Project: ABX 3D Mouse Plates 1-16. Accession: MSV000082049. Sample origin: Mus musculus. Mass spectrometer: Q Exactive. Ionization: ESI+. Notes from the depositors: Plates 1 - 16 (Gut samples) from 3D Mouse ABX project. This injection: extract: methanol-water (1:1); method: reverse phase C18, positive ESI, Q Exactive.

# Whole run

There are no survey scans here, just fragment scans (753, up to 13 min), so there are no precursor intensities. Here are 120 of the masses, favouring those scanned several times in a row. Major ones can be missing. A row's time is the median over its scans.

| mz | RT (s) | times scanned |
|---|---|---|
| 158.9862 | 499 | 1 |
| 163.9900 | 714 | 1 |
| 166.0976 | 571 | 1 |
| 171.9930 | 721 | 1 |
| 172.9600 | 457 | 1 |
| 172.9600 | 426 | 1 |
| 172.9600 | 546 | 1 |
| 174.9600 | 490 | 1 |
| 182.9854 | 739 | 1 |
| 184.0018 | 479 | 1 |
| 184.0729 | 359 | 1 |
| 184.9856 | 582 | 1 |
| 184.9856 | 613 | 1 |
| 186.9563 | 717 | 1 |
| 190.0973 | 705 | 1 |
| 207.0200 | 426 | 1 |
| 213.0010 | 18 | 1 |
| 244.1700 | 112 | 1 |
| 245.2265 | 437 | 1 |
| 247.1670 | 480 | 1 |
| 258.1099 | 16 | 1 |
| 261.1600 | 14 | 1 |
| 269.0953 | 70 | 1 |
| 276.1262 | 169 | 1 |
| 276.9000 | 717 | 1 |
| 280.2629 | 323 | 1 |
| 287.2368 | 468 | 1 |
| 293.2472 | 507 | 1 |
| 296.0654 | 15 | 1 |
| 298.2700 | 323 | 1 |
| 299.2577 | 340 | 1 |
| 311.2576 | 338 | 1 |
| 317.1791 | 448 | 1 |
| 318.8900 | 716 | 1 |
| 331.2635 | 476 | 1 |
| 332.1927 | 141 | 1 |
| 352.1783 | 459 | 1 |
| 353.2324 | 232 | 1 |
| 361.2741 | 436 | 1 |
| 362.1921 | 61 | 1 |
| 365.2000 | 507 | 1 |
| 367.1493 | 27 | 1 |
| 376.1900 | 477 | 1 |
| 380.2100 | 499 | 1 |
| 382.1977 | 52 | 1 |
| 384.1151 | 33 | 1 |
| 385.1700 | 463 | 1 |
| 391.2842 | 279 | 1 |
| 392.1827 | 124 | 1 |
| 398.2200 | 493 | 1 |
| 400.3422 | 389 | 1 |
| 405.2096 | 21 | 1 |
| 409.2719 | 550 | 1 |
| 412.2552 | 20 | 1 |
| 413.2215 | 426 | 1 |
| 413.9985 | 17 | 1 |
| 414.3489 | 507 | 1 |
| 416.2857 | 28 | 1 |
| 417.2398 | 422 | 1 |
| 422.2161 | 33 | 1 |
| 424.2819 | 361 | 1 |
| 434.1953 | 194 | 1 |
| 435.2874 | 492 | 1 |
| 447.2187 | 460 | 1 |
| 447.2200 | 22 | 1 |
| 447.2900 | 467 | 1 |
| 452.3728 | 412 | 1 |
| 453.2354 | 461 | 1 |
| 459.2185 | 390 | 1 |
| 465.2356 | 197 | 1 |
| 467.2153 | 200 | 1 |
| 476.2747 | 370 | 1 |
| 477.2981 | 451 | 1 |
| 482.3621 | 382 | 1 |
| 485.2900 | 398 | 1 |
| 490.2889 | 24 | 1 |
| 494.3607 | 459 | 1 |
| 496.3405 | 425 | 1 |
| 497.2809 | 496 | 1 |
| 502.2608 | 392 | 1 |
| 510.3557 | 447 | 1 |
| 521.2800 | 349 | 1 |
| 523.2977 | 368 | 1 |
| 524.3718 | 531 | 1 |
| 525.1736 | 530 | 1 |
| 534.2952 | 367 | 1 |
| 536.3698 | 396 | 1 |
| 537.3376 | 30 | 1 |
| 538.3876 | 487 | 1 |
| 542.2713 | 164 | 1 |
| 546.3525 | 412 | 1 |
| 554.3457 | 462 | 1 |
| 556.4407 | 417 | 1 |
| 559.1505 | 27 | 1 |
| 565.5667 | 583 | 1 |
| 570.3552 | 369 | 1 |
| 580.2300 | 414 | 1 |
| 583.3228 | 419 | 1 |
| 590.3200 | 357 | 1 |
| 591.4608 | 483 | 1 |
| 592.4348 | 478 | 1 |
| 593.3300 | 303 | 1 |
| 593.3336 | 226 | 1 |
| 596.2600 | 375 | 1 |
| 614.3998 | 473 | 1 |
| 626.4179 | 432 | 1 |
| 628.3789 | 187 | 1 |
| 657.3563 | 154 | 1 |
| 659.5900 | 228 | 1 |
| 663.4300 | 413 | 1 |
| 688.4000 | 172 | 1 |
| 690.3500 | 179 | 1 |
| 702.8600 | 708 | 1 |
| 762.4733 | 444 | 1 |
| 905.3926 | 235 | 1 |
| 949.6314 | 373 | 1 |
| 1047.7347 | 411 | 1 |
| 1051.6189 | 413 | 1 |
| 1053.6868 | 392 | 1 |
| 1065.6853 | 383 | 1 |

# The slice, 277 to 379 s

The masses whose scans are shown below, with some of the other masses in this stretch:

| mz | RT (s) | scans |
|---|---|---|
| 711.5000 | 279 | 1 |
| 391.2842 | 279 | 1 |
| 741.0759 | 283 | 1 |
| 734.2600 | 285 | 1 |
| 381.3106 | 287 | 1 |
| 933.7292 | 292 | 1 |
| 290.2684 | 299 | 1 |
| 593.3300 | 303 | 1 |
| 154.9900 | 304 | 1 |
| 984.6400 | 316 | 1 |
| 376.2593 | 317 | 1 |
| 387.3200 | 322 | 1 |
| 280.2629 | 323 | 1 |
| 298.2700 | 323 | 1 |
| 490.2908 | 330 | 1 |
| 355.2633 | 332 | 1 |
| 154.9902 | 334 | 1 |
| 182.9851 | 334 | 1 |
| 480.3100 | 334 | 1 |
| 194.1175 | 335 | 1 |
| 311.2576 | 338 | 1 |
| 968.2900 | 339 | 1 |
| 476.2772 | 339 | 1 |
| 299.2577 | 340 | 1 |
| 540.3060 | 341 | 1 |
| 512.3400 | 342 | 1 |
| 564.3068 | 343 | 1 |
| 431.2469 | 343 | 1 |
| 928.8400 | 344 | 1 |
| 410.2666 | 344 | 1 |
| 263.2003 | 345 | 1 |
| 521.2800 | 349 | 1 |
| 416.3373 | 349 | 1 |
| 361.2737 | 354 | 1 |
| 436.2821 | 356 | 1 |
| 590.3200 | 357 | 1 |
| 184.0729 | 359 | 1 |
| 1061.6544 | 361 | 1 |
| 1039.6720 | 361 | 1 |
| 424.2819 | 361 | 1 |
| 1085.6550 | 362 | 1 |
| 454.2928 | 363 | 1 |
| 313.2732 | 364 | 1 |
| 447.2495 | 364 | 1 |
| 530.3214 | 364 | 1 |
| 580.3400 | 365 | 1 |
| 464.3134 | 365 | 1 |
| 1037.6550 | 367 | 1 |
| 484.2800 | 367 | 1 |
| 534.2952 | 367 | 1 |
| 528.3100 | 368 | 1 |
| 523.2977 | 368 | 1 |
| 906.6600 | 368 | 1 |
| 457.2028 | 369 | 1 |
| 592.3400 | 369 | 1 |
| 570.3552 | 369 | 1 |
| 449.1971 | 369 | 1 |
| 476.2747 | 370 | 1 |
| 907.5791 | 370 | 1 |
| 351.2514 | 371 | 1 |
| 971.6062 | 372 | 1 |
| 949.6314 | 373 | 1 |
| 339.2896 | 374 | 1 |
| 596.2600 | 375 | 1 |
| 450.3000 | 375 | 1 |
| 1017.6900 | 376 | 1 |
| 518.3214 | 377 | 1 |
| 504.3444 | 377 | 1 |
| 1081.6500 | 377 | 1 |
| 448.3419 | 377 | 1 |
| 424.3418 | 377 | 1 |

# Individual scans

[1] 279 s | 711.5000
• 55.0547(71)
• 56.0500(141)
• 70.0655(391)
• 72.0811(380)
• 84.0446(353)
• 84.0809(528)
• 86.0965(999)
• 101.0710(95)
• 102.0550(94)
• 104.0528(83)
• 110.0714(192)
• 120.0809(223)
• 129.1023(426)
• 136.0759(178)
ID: By mass alone: 136.0759 C8H10NO+, 129.1023 C6H13N2O+, 120.0809 C8H10N+, 110.0714 C5H8N3+, 102.0550 C4H8NO2+, 101.0710 C4H9N2O+, 86.0965 C5H12N+, 84.0809 C5H10N+, 84.0446 C4H6NO+, 72.0811 C4H10N+, 70.0655 C4H8N+, 56.0500 C3H6N+, 55.0547 C4H7+. Possible markers: 136.0759 (tyrosine immonium), 120.0809 (phenylalanine immonium), 110.0714 (histidine immonium). Ranked ion formulas (unconfirmed): C35H71N2O12+, score 0.18.

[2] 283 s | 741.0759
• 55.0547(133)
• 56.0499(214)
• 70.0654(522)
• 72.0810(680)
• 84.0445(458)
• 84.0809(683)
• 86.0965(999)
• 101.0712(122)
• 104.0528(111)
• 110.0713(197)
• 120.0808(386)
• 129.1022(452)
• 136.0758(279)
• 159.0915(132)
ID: By mass alone: 159.0915 C10H11N2+, 136.0758 C8H10NO+, 129.1022 C6H13N2O+, 120.0808 C8H10N+, 110.0713 C5H8N3+, 101.0712 C4H9N2O+, 86.0965 C5H12N+, 84.0809 C5H10N+, 84.0445 C4H6NO+, 72.0810 C4H10N+, 70.0654 C4H8N+, 56.0499 C3H6N+, 55.0547 C4H7+. Possible markers: 136.0758 (tyrosine immonium), 120.0808 (phenylalanine immonium), 110.0713 (histidine immonium).

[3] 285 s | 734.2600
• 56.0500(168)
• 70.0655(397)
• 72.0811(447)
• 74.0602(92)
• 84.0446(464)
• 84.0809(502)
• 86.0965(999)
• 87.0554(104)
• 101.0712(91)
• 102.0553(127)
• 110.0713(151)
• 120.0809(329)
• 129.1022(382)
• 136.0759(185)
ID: By mass alone: 136.0759 C8H10NO+, 129.1022 C6H13N2O+, 120.0809 C8H10N+, 110.0713 C5H8N3+, 102.0553 C4H8NO2+, 101.0712 C4H9N2O+, 87.0554 C3H7N2O+, 86.0965 C5H12N+, 84.0809 C5H10N+, 84.0446 C4H6NO+, 74.0602 C3H8NO+, 72.0811 C4H10N+, 70.0655 C4H8N+, 56.0500 C3H6N+. Possible markers: 136.0759 (tyrosine immonium), 120.0809 (phenylalanine immonium), 110.0713 (histidine immonium).

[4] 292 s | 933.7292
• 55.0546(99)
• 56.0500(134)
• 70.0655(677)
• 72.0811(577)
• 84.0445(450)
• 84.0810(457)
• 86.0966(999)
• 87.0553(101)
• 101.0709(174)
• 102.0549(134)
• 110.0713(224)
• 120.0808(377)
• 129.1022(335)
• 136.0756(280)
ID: By mass alone: 136.0756 C8H10NO+, 129.1022 C6H13N2O+, 120.0808 C8H10N+, 110.0713 C5H8N3+, 102.0549 C4H8NO2+, 101.0709 C4H9N2O+, 87.0553 C3H7N2O+, 86.0966 C5H12N+, 84.0810 C5H10N+, 84.0445 C4H6NO+, 72.0811 C4H10N+, 70.0655 C4H8N+, 56.0500 C3H6N+, 55.0546 C4H7+. Possible markers: 136.0756 (tyrosine immonium), 120.0808 (phenylalanine immonium), 110.0713 (histidine immonium).

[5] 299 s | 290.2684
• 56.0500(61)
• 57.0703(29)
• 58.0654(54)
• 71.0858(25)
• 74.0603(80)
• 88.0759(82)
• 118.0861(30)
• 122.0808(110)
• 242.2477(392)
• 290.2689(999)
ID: Likely formula C16H35NO3 ([M+H]+, ion C16H36NO3+). Confidence 0.90. Class: Organonitrogen compounds.
Structure candidates for C16H35NO3 [M+H]+, most likely first:
N,N-bis(2-hydroxyethyl)dodecan-1-amine oxide, CCCCCCCCCCCC[N+]([O-])(CCO)CCO 0.49
none of these 0.51
Peak formulas, by exact mass:
290.2689 C16H36NO3+ precursor
242.2477 C15H32NO+ (CH4O2 lost)
122.0808 C4H12NO3+
118.0861 C5H12NO2+
88.0759 C4H10NO+
74.0603 C3H8NO+
71.0858 C5H11+
58.0654 C3H8N+
57.0703 C4H9+
56.0500 C3H6N+

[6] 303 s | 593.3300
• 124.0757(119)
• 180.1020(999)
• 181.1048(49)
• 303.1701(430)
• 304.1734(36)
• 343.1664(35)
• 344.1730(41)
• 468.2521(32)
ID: Tentatively Urobilinogen, CCC1=C(C)C(Cc2[nH]c(Cc3[nH]c(CC4NC(=O)C(C)=C4CC)c(C)c3CCC(=O)O)c(CCC(=O)O)c2C)NC1=O (C33H44N4O6, [M+H]+). Confidence 0.70. Class: Tetrapyrroles and derivatives.
Structure candidates for C33H44N4O6 [M+H]+, most likely first:
Urobilinogen, CCC1=C(C)C(Cc2[nH]c(Cc3[nH]c(CC4NC(=O)C(C)=C4CC)c(C)c3CCC(=O)O)c(CCC(=O)O)c2C)NC1=O 0.70
CCC1=C(C)C(Cc2[nH]c(Cc3[nH]c(CC4NC(=O)C(CC)=C4C)c(C)c3CCC(=O)O)c(CCC(=O)O)c2C)NC1=O 0.06
none of these 0.24
Peak formulas, by exact mass:
303.1701 C17H23N2O3+
180.1020 C10H14NO2+
124.0757 C7H10NO+

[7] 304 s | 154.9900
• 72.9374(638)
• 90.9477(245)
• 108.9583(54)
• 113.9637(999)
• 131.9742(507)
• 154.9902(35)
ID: Reads as inorganic or metal-containing ion. Confidence 0.80.

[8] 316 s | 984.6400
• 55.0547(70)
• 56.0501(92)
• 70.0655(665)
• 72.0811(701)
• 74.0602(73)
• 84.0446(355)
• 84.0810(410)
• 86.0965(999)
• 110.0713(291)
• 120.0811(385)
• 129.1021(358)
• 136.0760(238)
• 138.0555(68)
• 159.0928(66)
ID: By mass alone: 138.0555 C7H8NO2+, 136.0760 C8H10NO+, 129.1021 C6H13N2O+, 120.0811 C8H10N+, 110.0713 C5H8N3+, 86.0965 C5H12N+, 84.0810 C5H10N+, 84.0446 C4H6NO+, 74.0602 C3H8NO+, 72.0811 C4H10N+, 70.0655 C4H8N+, 56.0501 C3H6N+, 55.0547 C4H7+. Possible markers: 136.0760 (tyrosine immonium), 120.0811 (phenylalanine immonium), 110.0713 (histidine immonium).

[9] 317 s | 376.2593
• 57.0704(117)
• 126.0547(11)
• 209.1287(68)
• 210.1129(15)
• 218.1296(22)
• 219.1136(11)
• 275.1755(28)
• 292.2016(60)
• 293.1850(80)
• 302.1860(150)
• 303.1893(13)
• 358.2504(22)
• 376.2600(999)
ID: Likely CC(C)(C)C(=O)Nc1cc(NC(=O)C(C)(C)C)cc(NC(=O)C(C)(C)C)c1 (C21H33N3O3, [M+H]+). Confidence 0.76. Class: Benzene and substituted derivatives.
Structure candidates for C21H33N3O3 [M+H]+, most likely first:
CC(C)(C)C(=O)Nc1cc(NC(=O)C(C)(C)C)cc(NC(=O)C(C)(C)C)c1 0.76
none of these 0.24
Peak formulas, by exact mass:
376.2600 C21H34N3O3+ precursor
358.2504 C21H32N3O2+ (H2O lost)
302.1860 C17H24N3O2+ (C4H10O lost)
292.2016 C16H26N3O2+ (C5H8O lost)
275.1755 C16H23N2O2+
219.1136 C12H15N2O2+
218.1296 C12H16N3O+
210.1129 C11H16NO3+
209.1287 C11H17N2O2+
126.0547 C6H8NO2+
57.0704 C4H9+

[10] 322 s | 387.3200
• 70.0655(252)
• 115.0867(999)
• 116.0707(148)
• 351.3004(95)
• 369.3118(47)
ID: Tentatively 3-hydroxyhexadecanoyl ornithine, CCCCCCCCCCCCCC(O)CC(=O)NC(CCCN)C(=O)O or a related isomer (C21H42N2O4, [M+H]+). Confidence 0.56. Class: Carboxylic acids and derivatives.
Peak formulas, by exact mass:
369.3118 C21H41N2O3+ (H2O lost)
351.3004 C21H39N2O2+ (2 H2O lost)
116.0707 C5H10NO2+
115.0867 C5H11N2O+
70.0655 C4H8N+

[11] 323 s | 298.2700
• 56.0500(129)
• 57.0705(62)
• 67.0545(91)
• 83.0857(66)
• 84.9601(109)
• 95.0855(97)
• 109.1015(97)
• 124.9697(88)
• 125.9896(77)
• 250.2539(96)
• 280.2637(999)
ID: By mass alone: 95.0855 C7H11+, 83.0857 C6H11+, 67.0545 C5H7+, 57.0705 C4H9+, 56.0500 C3H6N+.

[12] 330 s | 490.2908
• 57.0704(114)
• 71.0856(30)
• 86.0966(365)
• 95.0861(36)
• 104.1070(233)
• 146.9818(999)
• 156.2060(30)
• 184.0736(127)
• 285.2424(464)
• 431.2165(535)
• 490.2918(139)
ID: Tentatively the lipid LPC 14:0 (C22H46NO7P, [M+Na]+). Confidence 0.67.
Peak formulas, by exact mass:
490.2918 C22H46NNaO7P+ precursor
431.2165 C19H37NaO7P+ (C3H9N lost)
285.2424 C17H33O3+
146.9818 C2H5NaO4P+
104.1070 C5H14NO+
86.0966 C5H12N+
57.0704 C4H9+

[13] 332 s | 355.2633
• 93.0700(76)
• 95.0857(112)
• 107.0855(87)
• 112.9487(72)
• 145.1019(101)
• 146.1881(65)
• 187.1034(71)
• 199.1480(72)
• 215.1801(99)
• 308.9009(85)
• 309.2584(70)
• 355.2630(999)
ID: Composition C24H35O2+; not identified further. Confidence 0.98.
Structure candidates, most likely first:
Apocholic acid, CC(CCC(=O)O)C1CCC2=C3CCC4CC(O)CCC4(C)C3CC(O)C21C as [M+H-2H2O]+ 0.28
CC12CCC(O)CC1=CC(=O)C1C2CCC2(C)C(C3=CCCC3)CCC12 as [M+H]+ 0.04
3a,7k-chenodeoxy-cholic-acid, CC(CCC(=O)O)C1CCC2C3C(=O)CC4CC(O)CCC4(C)C3CCC12C as [M+H-2H2O]+ 0.03
none of these 0.65
Peak formulas, by exact mass:
355.2630 C24H35O2+ precursor
309.2584 C23H33+ (CH2O2 lost)
215.1801 C16H23+
199.1480 C15H19+
145.1019 C11H13+
107.0855 C8H11+
95.0857 C7H11+
93.0700 C7H9+

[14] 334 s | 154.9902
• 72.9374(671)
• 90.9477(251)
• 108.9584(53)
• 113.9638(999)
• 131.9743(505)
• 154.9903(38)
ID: Reads as inorganic or metal-containing ion. Confidence 0.80.

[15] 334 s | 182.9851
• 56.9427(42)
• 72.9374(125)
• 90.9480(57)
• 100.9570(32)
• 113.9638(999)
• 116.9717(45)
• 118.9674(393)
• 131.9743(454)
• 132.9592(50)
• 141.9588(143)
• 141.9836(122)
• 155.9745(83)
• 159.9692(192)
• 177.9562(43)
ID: Reads as inorganic or metal-containing ion. Confidence 0.80.

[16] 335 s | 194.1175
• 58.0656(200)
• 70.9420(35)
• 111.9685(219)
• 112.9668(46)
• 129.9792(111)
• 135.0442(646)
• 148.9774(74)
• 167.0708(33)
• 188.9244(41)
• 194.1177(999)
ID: Likely formula C11H16NO2 ([M]+, ion C11H16NO2+). Confidence 0.73.
Structure candidates for C11H16NO2 [M]+, most likely first:
(4-carboxyphenyl)methyl-trimethylazanium, C[N+](C)(C)Cc1ccc(C(=O)O)cc1 0.51
none of these 0.49
Peak formulas, by exact mass:
194.1177 C11H16NO2+ precursor
135.0442 C8H7O2+ (C3H9N lost)
58.0656 C3H8N+

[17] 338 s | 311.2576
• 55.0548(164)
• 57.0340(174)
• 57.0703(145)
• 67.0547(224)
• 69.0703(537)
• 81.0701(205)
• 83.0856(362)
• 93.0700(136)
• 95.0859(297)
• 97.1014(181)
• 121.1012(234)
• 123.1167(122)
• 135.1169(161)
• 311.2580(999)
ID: Likely formula C19H36O4 ([M+H-H2O]+, ion C19H35O3+). Confidence 0.87. Class: Glycerolipids.
Peak formulas, by exact mass:
311.2580 C19H35O3+ precursor
135.1169 C10H15+
123.1167 C9H15+
121.1012 C9H13+
97.1014 C7H13+
95.0859 C7H11+
93.0700 C7H9+
83.0856 C6H11+
81.0701 C6H9+
69.0703 C5H9+
67.0547 C5H7+
57.0703 C4H9+
57.0340 C3H5O+
55.0548 C4H7+

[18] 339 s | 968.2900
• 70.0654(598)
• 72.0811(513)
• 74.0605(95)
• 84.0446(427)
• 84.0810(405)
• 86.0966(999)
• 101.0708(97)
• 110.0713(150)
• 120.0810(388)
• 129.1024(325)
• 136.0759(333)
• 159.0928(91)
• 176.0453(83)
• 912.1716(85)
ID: By mass alone: 136.0759 C8H10NO+, 129.1024 C6H13N2O+, 120.0810 C8H10N+, 110.0713 C5H8N3+, 101.0708 C4H9N2O+, 86.0966 C5H12N+, 84.0810 C5H10N+, 84.0446 C4H6NO+, 74.0605 C3H8NO+, 72.0811 C4H10N+, 70.0654 C4H8N+. Possible markers: 136.0759 (tyrosine immonium), 120.0810 (phenylalanine immonium), 110.0713 (histidine immonium).

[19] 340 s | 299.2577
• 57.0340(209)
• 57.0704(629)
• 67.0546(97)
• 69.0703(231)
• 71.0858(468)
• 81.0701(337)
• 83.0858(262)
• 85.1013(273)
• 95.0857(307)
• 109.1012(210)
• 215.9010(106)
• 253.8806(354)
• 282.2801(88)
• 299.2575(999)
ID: Tentatively the lipid MG 15:0 (C18H36O4, [M+H-H2O]+). Confidence 0.51.
Peak formulas, by exact mass:
299.2575 C18H35O3+ precursor
109.1012 C8H13+
95.0857 C7H11+
85.1013 C6H13+
83.0858 C6H11+
81.0701 C6H9+
71.0858 C5H11+
69.0703 C5H9+
67.0546 C5H7+
57.0704 C4H9+
57.0340 C3H5O+

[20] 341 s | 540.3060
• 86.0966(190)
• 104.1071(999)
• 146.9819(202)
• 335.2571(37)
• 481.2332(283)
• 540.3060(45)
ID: Likely formula C26H48NO7P ([M+Na]+, ion C26H48NNaO7P+). Confidence 0.98. Class: Glycerophospholipids.
Peak formulas, by exact mass:
540.3060 C26H48NNaO7P+ precursor
481.2332 C23H39NaO7P+ (C3H9N lost)
146.9819 C2H5NaO4P+
104.1071 C5H14NO+
86.0966 C5H12N+

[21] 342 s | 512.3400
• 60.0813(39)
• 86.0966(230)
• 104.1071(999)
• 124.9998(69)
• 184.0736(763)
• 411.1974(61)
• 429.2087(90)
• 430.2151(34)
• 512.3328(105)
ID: By mass alone: 104.1071 C5H14NO+, 86.0966 C5H12N+. Possible markers: 104.1071 (choline).

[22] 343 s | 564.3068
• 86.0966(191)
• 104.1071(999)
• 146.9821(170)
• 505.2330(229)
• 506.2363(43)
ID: Tentatively the lipid LPC 20:5 (C28H48NO7P, [M+Na]+). Confidence 0.51.
Peak formulas, by exact mass:
505.2330 C25H39NaO7P+ (C3H9N lost)
146.9821 C2H5NaO4P+
104.1071 C5H14NO+
86.0966 C5H12N+

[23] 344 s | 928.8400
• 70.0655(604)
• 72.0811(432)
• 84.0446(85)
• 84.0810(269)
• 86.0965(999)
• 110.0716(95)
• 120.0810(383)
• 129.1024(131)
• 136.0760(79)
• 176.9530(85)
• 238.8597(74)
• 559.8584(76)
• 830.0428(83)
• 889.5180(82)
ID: By mass alone: 136.0760 C8H10NO+, 129.1024 C6H13N2O+, 120.0810 C8H10N+, 110.0716 C5H8N3+, 86.0965 C5H12N+, 84.0810 C5H10N+, 84.0446 C4H6NO+, 72.0811 C4H10N+, 70.0655 C4H8N+. Possible markers: 120.0810 (phenylalanine immonium), 86.0965 (leucine or isoleucine immonium), 84.0810 (lysine or pipecolate immonium).

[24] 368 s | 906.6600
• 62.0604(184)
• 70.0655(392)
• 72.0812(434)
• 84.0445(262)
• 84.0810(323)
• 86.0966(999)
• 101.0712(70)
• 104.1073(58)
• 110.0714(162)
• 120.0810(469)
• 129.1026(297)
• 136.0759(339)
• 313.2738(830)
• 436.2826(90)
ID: By mass alone: 136.0759 C8H10NO+, 129.1026 C6H13N2O+, 120.0810 C8H10N+, 110.0714 C5H8N3+, 104.1073 C5H14NO+, 101.0712 C4H9N2O+, 86.0966 C5H12N+, 84.0810 C5H10N+, 84.0445 C4H6NO+, 72.0812 C4H10N+, 70.0655 C4H8N+, 62.0604 C2H8NO+. Possible markers: 136.0759 (tyrosine immonium), 120.0810 (phenylalanine immonium), 110.0714 (histidine immonium).

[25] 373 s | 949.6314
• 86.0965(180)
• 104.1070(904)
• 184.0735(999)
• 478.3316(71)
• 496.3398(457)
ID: By mass alone: 104.1070 C5H14NO+, 86.0965 C5H12N+. Possible markers: 104.1070 (choline).

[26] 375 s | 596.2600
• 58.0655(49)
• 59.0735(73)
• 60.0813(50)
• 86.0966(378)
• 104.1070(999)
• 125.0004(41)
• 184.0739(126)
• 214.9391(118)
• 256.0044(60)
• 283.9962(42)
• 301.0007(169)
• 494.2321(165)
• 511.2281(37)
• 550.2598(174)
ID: By mass alone: 104.1070 C5H14NO+, 86.0966 C5H12N+, 60.0813 C3H10N+. Possible markers: 104.1070 (choline).

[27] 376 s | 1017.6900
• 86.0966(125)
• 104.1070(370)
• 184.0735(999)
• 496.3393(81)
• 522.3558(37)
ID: By mass alone: 104.1070 C5H14NO+, 86.0966 C5H12N+. Possible markers: 104.1070 (choline).

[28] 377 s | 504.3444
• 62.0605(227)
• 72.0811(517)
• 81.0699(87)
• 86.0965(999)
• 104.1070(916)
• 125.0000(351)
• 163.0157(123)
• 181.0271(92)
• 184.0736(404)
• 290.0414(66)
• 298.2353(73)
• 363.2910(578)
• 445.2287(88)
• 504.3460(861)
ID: Likely formula C26H52NO7P ([M+H-H2O]+, ion C26H51NO6P+). Confidence 0.78. Class: Glycerophospholipids.
Peak formulas, by exact mass:
504.3460 C26H51NO6P+ precursor
363.2910 C23H39O3+
184.0736 C5H15NO4P+
181.0271 C5H10O5P+
163.0157 C5H8O4P+
125.0000 C2H6O4P+
104.1070 C5H14NO+
86.0965 C5H12N+
81.0699 C6H9+
72.0811 C4H10N+
62.0605 C2H8NO+

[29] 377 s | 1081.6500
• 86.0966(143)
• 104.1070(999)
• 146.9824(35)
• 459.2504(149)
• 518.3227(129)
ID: By mass alone: 104.1070 C5H14NO+, 86.0966 C5H12N+. Possible markers: 104.1070 (choline).

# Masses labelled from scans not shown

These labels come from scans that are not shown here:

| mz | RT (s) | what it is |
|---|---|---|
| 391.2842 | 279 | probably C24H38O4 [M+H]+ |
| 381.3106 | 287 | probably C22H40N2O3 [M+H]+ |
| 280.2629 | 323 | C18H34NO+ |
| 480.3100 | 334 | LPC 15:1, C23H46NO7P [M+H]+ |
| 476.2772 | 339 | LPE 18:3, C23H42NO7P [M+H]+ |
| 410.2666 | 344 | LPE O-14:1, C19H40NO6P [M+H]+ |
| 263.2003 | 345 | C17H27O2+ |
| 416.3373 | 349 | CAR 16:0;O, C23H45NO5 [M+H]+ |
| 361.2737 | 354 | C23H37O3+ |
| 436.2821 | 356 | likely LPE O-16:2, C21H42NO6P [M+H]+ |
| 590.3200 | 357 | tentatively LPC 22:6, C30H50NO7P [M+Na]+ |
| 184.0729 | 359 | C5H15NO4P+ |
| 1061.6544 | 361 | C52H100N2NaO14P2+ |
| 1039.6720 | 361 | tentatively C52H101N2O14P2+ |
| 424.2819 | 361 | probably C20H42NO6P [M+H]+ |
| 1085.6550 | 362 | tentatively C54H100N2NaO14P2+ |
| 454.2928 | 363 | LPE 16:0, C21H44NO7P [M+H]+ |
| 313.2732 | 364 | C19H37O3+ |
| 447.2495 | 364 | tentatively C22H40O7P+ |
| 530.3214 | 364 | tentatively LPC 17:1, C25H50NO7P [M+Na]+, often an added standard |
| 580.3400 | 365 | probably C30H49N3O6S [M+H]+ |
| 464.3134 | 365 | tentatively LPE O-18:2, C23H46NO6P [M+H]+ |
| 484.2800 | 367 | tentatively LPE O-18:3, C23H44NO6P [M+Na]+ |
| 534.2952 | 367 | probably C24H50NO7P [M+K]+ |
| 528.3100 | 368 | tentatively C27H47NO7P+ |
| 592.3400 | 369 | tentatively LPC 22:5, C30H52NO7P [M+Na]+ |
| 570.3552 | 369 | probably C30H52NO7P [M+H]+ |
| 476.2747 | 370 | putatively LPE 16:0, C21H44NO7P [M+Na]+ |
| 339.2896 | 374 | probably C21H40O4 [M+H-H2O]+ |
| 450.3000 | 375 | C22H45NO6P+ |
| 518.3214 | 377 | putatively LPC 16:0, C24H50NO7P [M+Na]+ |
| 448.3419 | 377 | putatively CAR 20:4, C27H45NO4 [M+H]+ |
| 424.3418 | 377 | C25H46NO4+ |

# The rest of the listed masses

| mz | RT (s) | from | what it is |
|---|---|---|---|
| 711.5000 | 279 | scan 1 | no label |
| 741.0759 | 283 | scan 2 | no label |
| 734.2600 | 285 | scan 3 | no label |
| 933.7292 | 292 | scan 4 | no label |
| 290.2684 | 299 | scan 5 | probably C16H35NO3 [M+H]+ |
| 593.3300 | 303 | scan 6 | tentatively Urobilinogen, C33H44N4O6 [M+H]+ |
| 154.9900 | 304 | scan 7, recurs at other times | probably an inorganic or metal-containing ion (perhaps background, or a peak's tail) |
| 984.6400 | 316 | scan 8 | no label |
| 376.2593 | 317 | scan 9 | likely CC(C)(C)C(=O)Nc1cc(NC(=O)C(C)(C)C)cc(NC(=O)C(C)(C)C)c1, C21H33N3O3 [M+H]+, usually a lab contaminant |
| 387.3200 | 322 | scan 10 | tentatively 3-hydroxyhexadecanoyl ornithine or an isomer, C21H42N2O4 [M+H]+ |
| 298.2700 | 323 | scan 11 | no label |
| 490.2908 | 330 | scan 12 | tentatively LPC 14:0, C22H46NO7P [M+Na]+ |
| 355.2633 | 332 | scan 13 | C24H35O2+ |
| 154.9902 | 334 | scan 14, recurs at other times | probably an inorganic or metal-containing ion (perhaps background, or a peak's tail) |
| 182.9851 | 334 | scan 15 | probably an inorganic or metal-containing ion |
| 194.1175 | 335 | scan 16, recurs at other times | probably C11H16NO2 [M]+ (perhaps background, or a peak's tail) |
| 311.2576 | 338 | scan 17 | probably C19H36O4 [M+H-H2O]+ |
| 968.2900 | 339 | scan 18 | no label |
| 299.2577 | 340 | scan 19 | tentatively MG 15:0, C18H36O4 [M+H-H2O]+ |
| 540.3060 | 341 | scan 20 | probably C26H48NO7P [M+Na]+ |
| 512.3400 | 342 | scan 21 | no label |
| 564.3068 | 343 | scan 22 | tentatively LPC 20:5, C28H48NO7P [M+Na]+ |
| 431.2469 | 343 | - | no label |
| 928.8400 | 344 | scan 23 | no label |
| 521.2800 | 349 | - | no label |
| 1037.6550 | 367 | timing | probably [2M+Na]+ of the molecule that gives 530.3214 (tentatively LPC 17:1), often an added standard |
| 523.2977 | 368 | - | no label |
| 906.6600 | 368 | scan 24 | no label |
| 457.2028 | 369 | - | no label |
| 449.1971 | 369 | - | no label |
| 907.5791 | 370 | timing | probably [2M+H]+ of the molecule that gives 476.2747 (putatively LPE 16:0) |
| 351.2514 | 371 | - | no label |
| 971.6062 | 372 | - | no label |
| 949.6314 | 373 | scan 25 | no label |
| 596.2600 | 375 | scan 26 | no label |
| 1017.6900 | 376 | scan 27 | no label |
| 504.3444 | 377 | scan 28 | probably C26H52NO7P [M+H-H2O]+ |
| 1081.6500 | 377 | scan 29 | no label |

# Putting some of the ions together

- At 364 s, 2 masses probably come from one molecule, tentatively LPC 17:1 (C25H50NO7P), often an added standard: 530.3214 [M+Na]+ and 1037.6550 [2M+Na]+.
- At 370 s, 2 masses probably come from one molecule, putatively LPE 16:0 (C21H44NO7P): 476.2747 [M+Na]+ and 907.5791 [2M+H]+.